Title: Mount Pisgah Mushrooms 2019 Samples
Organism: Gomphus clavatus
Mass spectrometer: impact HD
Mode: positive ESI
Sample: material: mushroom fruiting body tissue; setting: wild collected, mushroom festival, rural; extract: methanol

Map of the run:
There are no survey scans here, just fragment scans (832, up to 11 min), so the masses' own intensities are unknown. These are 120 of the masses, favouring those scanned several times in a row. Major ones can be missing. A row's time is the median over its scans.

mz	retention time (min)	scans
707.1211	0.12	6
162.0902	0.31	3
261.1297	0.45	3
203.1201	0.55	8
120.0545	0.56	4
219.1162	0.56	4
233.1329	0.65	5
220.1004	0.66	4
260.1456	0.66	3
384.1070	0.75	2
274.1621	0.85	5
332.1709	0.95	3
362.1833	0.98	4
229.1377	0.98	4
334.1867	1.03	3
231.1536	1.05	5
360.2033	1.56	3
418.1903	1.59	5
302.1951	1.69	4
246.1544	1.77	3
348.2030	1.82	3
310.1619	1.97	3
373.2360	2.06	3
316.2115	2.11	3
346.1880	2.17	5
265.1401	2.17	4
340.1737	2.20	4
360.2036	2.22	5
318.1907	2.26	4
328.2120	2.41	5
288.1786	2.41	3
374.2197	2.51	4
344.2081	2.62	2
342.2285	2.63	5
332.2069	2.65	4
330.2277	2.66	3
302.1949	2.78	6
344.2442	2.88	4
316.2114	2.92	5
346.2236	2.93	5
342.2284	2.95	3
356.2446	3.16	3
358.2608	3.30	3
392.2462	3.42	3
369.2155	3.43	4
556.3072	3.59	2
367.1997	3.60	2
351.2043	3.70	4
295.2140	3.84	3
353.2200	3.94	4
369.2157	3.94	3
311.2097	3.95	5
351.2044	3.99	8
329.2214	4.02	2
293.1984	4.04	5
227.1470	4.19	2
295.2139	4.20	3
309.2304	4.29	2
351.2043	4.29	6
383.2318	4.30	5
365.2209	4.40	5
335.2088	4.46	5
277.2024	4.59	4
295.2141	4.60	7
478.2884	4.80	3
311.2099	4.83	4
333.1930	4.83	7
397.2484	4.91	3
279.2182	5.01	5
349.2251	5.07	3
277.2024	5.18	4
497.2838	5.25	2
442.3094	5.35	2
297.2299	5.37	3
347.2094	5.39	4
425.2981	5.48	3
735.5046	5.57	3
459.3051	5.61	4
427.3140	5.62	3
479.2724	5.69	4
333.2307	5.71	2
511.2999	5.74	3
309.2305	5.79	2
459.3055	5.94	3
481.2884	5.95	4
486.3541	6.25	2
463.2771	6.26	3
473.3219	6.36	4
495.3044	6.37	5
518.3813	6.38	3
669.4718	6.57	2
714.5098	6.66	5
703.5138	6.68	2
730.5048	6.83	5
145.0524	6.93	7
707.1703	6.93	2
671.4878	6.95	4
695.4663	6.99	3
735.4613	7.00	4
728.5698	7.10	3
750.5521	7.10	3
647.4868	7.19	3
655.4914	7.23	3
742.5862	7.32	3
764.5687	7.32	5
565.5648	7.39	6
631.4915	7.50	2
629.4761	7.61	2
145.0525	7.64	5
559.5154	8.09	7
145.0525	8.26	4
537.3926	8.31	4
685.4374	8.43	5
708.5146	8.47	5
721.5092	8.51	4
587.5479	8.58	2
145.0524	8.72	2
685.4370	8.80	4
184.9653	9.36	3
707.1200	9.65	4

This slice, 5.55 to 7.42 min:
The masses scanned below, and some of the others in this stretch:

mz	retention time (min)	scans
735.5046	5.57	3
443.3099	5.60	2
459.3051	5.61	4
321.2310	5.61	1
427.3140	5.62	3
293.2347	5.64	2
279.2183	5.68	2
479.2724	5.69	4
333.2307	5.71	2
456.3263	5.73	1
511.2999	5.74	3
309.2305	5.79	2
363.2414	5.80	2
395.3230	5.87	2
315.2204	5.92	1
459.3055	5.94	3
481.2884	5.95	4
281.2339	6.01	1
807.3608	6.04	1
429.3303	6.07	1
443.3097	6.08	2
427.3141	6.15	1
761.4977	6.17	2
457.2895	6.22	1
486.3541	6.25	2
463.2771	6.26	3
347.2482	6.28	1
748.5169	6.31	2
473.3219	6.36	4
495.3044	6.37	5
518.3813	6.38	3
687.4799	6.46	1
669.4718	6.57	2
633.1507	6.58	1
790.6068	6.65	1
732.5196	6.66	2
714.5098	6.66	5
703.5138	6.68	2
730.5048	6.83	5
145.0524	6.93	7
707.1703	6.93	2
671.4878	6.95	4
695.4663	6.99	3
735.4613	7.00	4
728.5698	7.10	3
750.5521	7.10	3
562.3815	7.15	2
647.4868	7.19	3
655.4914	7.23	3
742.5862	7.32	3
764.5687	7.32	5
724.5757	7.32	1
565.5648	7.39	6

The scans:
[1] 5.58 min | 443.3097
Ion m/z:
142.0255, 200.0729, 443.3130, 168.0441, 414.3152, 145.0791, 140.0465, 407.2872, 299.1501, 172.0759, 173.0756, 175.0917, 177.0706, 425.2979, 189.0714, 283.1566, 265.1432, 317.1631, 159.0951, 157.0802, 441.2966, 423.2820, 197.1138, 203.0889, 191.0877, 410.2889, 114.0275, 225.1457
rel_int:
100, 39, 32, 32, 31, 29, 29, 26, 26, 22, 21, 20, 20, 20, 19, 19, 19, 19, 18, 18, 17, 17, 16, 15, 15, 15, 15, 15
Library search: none. No confident formula. Neutral losses: H2O to 425.2979, 2 H2O to 407.2872.

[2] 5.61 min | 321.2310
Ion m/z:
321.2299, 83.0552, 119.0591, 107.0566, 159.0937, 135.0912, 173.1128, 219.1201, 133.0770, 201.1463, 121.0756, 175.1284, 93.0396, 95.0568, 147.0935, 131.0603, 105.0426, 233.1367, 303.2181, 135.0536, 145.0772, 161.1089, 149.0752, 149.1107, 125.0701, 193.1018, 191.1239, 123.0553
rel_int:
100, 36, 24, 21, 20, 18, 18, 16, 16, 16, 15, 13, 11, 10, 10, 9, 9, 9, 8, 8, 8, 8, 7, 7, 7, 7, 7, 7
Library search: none. No confident formula. By mass alone: 135.0912 C8H11N2+, 131.0603 C8H7N2+, 121.0756 C7H9N2+.

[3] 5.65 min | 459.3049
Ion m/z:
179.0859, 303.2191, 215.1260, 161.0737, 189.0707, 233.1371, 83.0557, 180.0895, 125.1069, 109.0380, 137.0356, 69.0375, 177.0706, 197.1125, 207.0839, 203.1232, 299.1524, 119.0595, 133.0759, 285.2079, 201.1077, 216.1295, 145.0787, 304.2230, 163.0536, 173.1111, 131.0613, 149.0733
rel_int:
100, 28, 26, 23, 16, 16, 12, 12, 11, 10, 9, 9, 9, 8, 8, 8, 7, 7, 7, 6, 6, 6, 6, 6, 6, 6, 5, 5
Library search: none. No confident formula. By mass alone: 133.0759 C8H9N2+, 125.1069 C7H13N2+, 119.0595 C7H7N2+.

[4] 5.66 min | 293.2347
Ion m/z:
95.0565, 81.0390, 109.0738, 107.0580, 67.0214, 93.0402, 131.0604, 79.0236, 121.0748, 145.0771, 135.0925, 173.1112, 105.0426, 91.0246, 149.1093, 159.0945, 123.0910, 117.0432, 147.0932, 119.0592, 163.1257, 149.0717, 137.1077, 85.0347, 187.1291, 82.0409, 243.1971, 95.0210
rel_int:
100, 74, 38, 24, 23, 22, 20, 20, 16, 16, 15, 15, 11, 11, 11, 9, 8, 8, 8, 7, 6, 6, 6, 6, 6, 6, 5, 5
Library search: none. No confident formula. By mass alone: 137.1077 C8H13N2+, 123.0910 C7H11N2+.

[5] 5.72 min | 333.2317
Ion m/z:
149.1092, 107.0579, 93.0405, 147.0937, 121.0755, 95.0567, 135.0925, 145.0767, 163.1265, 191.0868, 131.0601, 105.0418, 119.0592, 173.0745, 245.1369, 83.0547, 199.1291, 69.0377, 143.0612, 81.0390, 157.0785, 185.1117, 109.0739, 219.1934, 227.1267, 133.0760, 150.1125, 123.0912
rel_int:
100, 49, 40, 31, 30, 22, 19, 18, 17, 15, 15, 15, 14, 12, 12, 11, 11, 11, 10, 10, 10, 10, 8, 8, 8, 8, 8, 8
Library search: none. No confident formula. By mass alone: 133.0760 C8H9N2+, 131.0601 C8H7N2+, 123.0912 C7H11N2+, 121.0755 C7H9N2+.

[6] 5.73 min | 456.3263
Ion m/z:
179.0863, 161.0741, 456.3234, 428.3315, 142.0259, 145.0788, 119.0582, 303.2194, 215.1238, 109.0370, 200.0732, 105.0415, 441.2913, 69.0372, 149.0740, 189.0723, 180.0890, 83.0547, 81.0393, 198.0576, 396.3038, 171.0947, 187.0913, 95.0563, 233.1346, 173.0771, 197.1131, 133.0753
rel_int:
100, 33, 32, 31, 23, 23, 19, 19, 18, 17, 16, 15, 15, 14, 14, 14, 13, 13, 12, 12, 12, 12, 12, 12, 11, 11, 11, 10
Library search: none. No confident formula. Neutral losses: CO to 428.3315, C2H4O2 to 396.3038. By mass alone: 133.0753 C8H9N2+.

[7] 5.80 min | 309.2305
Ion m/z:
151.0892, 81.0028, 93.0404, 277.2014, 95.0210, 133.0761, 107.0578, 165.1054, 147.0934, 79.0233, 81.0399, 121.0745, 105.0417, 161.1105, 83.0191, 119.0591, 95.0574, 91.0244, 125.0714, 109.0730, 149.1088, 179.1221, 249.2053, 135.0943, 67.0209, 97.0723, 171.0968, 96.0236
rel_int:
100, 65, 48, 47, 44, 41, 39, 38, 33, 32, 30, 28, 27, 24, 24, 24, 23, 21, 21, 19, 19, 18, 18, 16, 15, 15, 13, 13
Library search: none. No confident formula. By mass alone: 133.0761 C8H9N2+, 125.0714 C6H9N2O+.

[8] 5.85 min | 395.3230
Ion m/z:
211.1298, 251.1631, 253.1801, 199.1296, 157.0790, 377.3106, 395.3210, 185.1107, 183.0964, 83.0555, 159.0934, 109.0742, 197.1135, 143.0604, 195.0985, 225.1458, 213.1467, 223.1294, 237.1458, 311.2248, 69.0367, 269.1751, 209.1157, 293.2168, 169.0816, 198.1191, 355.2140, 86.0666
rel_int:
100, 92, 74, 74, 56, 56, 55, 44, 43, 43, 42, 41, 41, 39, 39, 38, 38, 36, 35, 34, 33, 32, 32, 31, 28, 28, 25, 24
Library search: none. No confident formula. Neutral losses: H2O to 377.3106. By mass alone: 143.0604 C9H7N2+.

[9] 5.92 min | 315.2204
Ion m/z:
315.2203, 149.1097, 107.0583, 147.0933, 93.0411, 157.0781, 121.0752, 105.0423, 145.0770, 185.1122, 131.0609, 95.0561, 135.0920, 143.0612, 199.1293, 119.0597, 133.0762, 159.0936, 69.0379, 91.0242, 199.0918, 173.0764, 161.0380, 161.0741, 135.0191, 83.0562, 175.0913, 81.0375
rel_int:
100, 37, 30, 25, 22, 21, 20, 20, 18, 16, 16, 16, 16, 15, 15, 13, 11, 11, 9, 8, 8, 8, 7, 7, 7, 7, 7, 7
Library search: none. No confident formula.

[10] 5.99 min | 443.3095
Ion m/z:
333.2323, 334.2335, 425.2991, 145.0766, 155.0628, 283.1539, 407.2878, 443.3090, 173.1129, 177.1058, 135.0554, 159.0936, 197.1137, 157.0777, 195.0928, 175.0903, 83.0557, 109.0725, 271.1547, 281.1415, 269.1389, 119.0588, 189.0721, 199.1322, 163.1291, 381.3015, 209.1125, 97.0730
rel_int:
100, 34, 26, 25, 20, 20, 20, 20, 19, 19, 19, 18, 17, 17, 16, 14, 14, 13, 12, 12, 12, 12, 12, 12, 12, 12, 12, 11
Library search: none. No confident formula. Neutral losses: H2O to 425.2991, 2 H2O to 407.2878.

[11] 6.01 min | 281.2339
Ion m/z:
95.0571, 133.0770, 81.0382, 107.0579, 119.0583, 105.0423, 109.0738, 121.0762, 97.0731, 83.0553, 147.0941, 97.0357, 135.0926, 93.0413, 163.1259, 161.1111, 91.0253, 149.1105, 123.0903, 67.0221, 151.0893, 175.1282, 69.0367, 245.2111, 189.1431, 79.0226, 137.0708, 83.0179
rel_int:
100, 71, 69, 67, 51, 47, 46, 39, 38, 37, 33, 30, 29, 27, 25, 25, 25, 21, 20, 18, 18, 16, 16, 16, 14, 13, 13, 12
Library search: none. No confident formula. Neutral losses: 2 H2O to 245.2111. By mass alone: 121.0762 C7H9N2+.

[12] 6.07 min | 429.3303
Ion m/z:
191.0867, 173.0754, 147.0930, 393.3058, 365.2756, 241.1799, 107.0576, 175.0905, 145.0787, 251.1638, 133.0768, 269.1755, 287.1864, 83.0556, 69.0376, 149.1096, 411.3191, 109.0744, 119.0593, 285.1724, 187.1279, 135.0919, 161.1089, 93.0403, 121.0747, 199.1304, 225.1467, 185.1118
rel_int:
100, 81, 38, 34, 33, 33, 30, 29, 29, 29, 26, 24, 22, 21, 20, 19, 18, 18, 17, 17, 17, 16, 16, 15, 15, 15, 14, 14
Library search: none. No confident formula. Neutral losses: H2O to 411.3191. By mass alone: 135.0919 C8H11N2+.

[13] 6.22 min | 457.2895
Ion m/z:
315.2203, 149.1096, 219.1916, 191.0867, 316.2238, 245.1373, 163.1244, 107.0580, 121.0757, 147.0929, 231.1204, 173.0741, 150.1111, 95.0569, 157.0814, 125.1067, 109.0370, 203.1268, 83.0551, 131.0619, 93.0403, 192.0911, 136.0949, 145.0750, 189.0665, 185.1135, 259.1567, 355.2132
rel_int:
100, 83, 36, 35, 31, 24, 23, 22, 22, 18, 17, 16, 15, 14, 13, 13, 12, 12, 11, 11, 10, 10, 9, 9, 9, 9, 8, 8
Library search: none. No confident formula. By mass alone: 125.1067 C7H13N2+, 121.0757 C7H9N2+.

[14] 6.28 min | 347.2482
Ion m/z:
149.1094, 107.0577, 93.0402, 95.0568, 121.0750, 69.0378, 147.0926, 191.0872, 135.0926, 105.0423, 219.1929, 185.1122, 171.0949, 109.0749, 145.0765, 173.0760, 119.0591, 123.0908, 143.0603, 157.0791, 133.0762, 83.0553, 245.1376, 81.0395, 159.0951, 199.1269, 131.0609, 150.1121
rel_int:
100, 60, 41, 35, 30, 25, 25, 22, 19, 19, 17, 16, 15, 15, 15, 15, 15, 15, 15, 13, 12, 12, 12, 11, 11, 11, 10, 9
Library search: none. No confident formula. By mass alone: 143.0603 C9H7N2+, 133.0762 C8H9N2+, 123.0908 C7H11N2+.

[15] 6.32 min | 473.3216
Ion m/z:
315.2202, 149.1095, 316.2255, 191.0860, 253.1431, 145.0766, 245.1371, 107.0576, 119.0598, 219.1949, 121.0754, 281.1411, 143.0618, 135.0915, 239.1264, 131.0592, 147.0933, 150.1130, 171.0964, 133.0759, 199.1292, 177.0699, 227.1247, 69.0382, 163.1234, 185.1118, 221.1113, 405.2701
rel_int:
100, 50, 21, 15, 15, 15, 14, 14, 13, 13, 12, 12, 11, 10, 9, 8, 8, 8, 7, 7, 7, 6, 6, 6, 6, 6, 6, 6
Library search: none. No confident formula. By mass alone: 163.1234 C10H15N2+, 135.0915 C8H11N2+, 133.0759 C8H9N2+, 121.0754 C7H9N2+, 119.0598 C7H7N2+.

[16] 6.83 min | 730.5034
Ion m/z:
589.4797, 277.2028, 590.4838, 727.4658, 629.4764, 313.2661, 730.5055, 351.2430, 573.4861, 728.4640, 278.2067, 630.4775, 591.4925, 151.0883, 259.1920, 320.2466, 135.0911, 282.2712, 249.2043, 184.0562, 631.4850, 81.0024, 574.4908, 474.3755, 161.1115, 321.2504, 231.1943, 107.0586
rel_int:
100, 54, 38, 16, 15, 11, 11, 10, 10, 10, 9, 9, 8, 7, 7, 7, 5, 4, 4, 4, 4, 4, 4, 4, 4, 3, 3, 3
Likely the lipid PE 34:3;O (C39H72NO9P, [M+H]+). A better scan would help confirm this. Confidence 0.75.
Peak assignments:
730.5055 = C39H73NO9P+ (precursor)
591.4925 = C37H68O3P+ (C2H5NO6 lost)
589.4797 = C37H65O5+ (C2H8NO4P lost)
573.4861 = C37H65O4+ (C2H8NO5P lost)
277.2028 = C17H27NO2+•

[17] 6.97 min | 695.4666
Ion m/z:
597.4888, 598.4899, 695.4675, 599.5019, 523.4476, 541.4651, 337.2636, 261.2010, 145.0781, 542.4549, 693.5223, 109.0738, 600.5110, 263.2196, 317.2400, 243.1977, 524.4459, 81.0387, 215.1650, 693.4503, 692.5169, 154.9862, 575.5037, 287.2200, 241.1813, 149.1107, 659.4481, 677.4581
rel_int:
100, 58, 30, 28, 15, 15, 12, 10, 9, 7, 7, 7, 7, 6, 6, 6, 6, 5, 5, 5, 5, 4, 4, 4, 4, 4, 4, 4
Best ion formula, uncertain: C39H68O8P+. Confidence 0.60.
Peak assignments:
695.4675 = C39H68O8P+ (precursor)
599.5019 = C39H67O4+ (HO4P lost)
597.4888 = C39H65O4+ (H3PO4 lost)
575.5037 = C37H67O4+ (C2HO4P lost)
215.1650 = C12H23O3+

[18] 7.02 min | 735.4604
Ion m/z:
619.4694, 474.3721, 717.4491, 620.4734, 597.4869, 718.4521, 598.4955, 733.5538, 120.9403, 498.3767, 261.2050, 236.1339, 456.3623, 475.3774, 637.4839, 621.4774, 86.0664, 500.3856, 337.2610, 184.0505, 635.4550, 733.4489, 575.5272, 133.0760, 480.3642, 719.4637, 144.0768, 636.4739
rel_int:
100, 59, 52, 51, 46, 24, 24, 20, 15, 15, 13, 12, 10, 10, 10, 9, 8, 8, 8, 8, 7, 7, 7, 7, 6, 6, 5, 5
Best ion formula, uncertain: C39H69NaO9P+. A better scan would help confirm this. Confidence 0.73.
Peak assignments:
717.4491 = C39H67NaO8P+ (H2O lost)
598.4955 = C37H67NaO4+•
597.4869 = C37H66NaO4+ (C2H3O5P lost)
474.3721 = C30H50O4+•
456.3623 = C30H48O3+•
261.2050 = C14H29O4+

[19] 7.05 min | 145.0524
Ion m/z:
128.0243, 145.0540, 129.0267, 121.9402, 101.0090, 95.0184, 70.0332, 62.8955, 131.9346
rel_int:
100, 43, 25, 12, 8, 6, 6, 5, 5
Best ion formula, uncertain: C6H10ClN2+. A better scan would help confirm this.

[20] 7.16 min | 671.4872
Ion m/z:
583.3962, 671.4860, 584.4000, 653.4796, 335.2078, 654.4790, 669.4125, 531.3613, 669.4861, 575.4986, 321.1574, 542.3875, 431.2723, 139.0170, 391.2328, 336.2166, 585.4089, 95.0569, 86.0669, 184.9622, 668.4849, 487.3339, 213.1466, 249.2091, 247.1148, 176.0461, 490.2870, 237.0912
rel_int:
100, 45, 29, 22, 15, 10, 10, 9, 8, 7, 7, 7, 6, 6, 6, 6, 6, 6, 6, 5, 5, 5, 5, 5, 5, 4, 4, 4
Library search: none. Formula candidates: C36H67N2O9+ 0.33.

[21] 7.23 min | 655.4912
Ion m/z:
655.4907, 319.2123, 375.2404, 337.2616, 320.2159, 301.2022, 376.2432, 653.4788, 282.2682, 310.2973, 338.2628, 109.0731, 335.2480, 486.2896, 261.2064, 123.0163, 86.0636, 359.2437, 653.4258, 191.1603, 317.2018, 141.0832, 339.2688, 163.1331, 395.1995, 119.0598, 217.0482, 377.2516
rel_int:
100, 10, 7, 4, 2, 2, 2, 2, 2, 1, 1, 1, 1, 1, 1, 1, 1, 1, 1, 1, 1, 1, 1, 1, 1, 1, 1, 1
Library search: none. No confident formula. By mass alone: 163.1331 C8H19O3+, 119.0598 C7H7N2+.

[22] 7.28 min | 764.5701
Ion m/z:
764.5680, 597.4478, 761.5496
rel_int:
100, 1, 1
Best ion formula, uncertain: C42H79NNaO9+. Another ion of the same compound would help confirm this.

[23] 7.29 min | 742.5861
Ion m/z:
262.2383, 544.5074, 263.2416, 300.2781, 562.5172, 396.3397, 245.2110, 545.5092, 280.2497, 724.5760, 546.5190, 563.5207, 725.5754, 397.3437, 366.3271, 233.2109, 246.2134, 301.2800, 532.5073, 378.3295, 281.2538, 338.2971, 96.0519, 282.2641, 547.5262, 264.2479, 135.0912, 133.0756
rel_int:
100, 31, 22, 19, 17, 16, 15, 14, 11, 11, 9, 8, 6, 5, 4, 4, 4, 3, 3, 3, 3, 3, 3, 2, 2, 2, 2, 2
A weak lead: HexCer 36:2;O3, C42H79NO9, [M+H]+. Confidence 0.51.
Peak assignments:
724.5760 = C42H78NO8+ (H2O lost)
562.5172 = C36H68NO3+ (C6H12O6 lost)
544.5074 = C36H66NO2+ (C6H14O7 lost)
396.3397 = C28H44O+•
262.2383 = C14H32NO3+
245.2110 = C14H29O3+
233.2109 = C13H29O3+

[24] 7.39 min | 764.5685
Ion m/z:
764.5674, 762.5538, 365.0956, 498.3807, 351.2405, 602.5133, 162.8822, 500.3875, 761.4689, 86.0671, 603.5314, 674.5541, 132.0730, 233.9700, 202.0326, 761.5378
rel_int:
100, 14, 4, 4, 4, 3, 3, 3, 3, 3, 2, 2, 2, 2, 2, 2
Comes out with scan 23, and the two masses fit one molecule, C42H79NO9, as [M+H]+ there and [M+Na]+ here. So this ion is probably C42H79NNaO9+.

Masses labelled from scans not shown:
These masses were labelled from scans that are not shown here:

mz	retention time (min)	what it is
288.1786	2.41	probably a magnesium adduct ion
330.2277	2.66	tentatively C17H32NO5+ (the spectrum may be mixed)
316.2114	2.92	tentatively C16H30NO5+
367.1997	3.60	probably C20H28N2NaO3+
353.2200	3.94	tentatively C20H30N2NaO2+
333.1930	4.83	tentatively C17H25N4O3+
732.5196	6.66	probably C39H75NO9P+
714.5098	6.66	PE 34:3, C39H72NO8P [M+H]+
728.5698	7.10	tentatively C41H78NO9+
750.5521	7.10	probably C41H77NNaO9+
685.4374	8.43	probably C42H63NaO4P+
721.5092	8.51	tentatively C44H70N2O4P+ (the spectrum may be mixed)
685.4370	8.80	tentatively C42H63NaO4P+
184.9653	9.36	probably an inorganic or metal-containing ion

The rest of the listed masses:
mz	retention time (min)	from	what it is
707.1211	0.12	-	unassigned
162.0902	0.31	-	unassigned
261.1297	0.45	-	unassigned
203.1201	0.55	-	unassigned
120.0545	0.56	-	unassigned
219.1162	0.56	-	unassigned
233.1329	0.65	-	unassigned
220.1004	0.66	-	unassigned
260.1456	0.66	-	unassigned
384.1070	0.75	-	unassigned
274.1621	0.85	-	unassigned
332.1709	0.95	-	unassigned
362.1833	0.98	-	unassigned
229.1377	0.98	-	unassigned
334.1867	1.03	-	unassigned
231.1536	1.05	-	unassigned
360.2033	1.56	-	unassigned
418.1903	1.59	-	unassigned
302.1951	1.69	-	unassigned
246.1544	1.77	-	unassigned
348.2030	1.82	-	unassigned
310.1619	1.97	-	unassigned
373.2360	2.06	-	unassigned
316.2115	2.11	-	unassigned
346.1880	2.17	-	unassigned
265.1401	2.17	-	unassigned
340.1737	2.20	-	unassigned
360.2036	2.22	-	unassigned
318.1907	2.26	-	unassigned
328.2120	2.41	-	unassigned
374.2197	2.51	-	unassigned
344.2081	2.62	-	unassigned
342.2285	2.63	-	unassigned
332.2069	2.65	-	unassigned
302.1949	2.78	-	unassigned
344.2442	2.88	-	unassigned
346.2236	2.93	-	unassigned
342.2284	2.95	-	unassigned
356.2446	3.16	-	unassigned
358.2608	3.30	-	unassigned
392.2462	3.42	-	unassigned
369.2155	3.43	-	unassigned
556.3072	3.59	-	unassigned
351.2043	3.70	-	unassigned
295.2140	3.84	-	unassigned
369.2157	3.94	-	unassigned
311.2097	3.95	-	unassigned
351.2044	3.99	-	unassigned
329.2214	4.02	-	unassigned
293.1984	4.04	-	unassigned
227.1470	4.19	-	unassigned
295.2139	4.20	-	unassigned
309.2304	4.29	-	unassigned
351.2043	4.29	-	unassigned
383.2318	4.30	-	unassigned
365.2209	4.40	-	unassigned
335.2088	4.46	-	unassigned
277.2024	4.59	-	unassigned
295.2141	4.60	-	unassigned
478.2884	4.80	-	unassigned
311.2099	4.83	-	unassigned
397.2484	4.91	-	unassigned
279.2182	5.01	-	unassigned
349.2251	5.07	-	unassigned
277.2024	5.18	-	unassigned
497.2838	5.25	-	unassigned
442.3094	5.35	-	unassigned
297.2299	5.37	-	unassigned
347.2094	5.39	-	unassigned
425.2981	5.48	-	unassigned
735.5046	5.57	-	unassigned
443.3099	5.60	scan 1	unassigned
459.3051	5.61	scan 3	unassigned
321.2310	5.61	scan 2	unassigned
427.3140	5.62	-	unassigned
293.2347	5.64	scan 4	unassigned
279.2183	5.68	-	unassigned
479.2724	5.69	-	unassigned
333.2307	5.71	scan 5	unassigned
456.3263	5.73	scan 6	unassigned
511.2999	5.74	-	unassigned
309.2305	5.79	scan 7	unassigned
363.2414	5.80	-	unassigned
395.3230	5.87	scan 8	unassigned
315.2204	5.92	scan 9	unassigned
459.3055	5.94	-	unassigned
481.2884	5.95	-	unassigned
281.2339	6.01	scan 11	unassigned
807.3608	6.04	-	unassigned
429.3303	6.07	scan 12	unassigned
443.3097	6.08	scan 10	unassigned
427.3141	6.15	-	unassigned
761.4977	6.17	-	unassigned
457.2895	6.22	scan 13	unassigned
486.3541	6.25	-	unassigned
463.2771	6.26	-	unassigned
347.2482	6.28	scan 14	unassigned
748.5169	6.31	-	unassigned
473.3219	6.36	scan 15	unassigned
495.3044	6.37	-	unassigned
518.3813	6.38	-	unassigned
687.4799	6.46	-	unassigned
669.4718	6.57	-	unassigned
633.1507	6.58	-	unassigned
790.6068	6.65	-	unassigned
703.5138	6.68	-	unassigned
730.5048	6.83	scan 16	likely PE 34:3;O, C39H72NO9P [M+H]+
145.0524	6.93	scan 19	tentatively C6H10ClN2+
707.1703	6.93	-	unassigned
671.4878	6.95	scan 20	unassigned
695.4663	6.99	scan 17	tentatively C39H68O8P+
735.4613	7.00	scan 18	tentatively C39H69NaO9P+
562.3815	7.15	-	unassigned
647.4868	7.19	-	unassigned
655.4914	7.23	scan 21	unassigned
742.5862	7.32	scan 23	tentatively HexCer 36:2;O3, C42H79NO9 [M+H]+
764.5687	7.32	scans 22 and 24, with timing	probably [M+Na]+ of the molecule that gives 742.5862 (tentatively HexCer 36:2;O3)
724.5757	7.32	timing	probably [M+H-H2O]+ of the molecule that gives 742.5862 (tentatively HexCer 36:2;O3)
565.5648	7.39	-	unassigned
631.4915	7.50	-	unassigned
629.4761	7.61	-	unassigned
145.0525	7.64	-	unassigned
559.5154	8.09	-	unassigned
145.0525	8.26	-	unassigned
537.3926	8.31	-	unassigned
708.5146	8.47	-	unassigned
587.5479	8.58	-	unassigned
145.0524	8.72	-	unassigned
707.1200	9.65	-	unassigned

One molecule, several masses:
- At 7.32 min, 3 masses probably come from one molecule, tentatively HexCer 36:2;O3 (C42H79NO9): 742.5862 [M+H]+, 764.5687 [M+Na]+ and 724.5757 [M+H-H2O]+.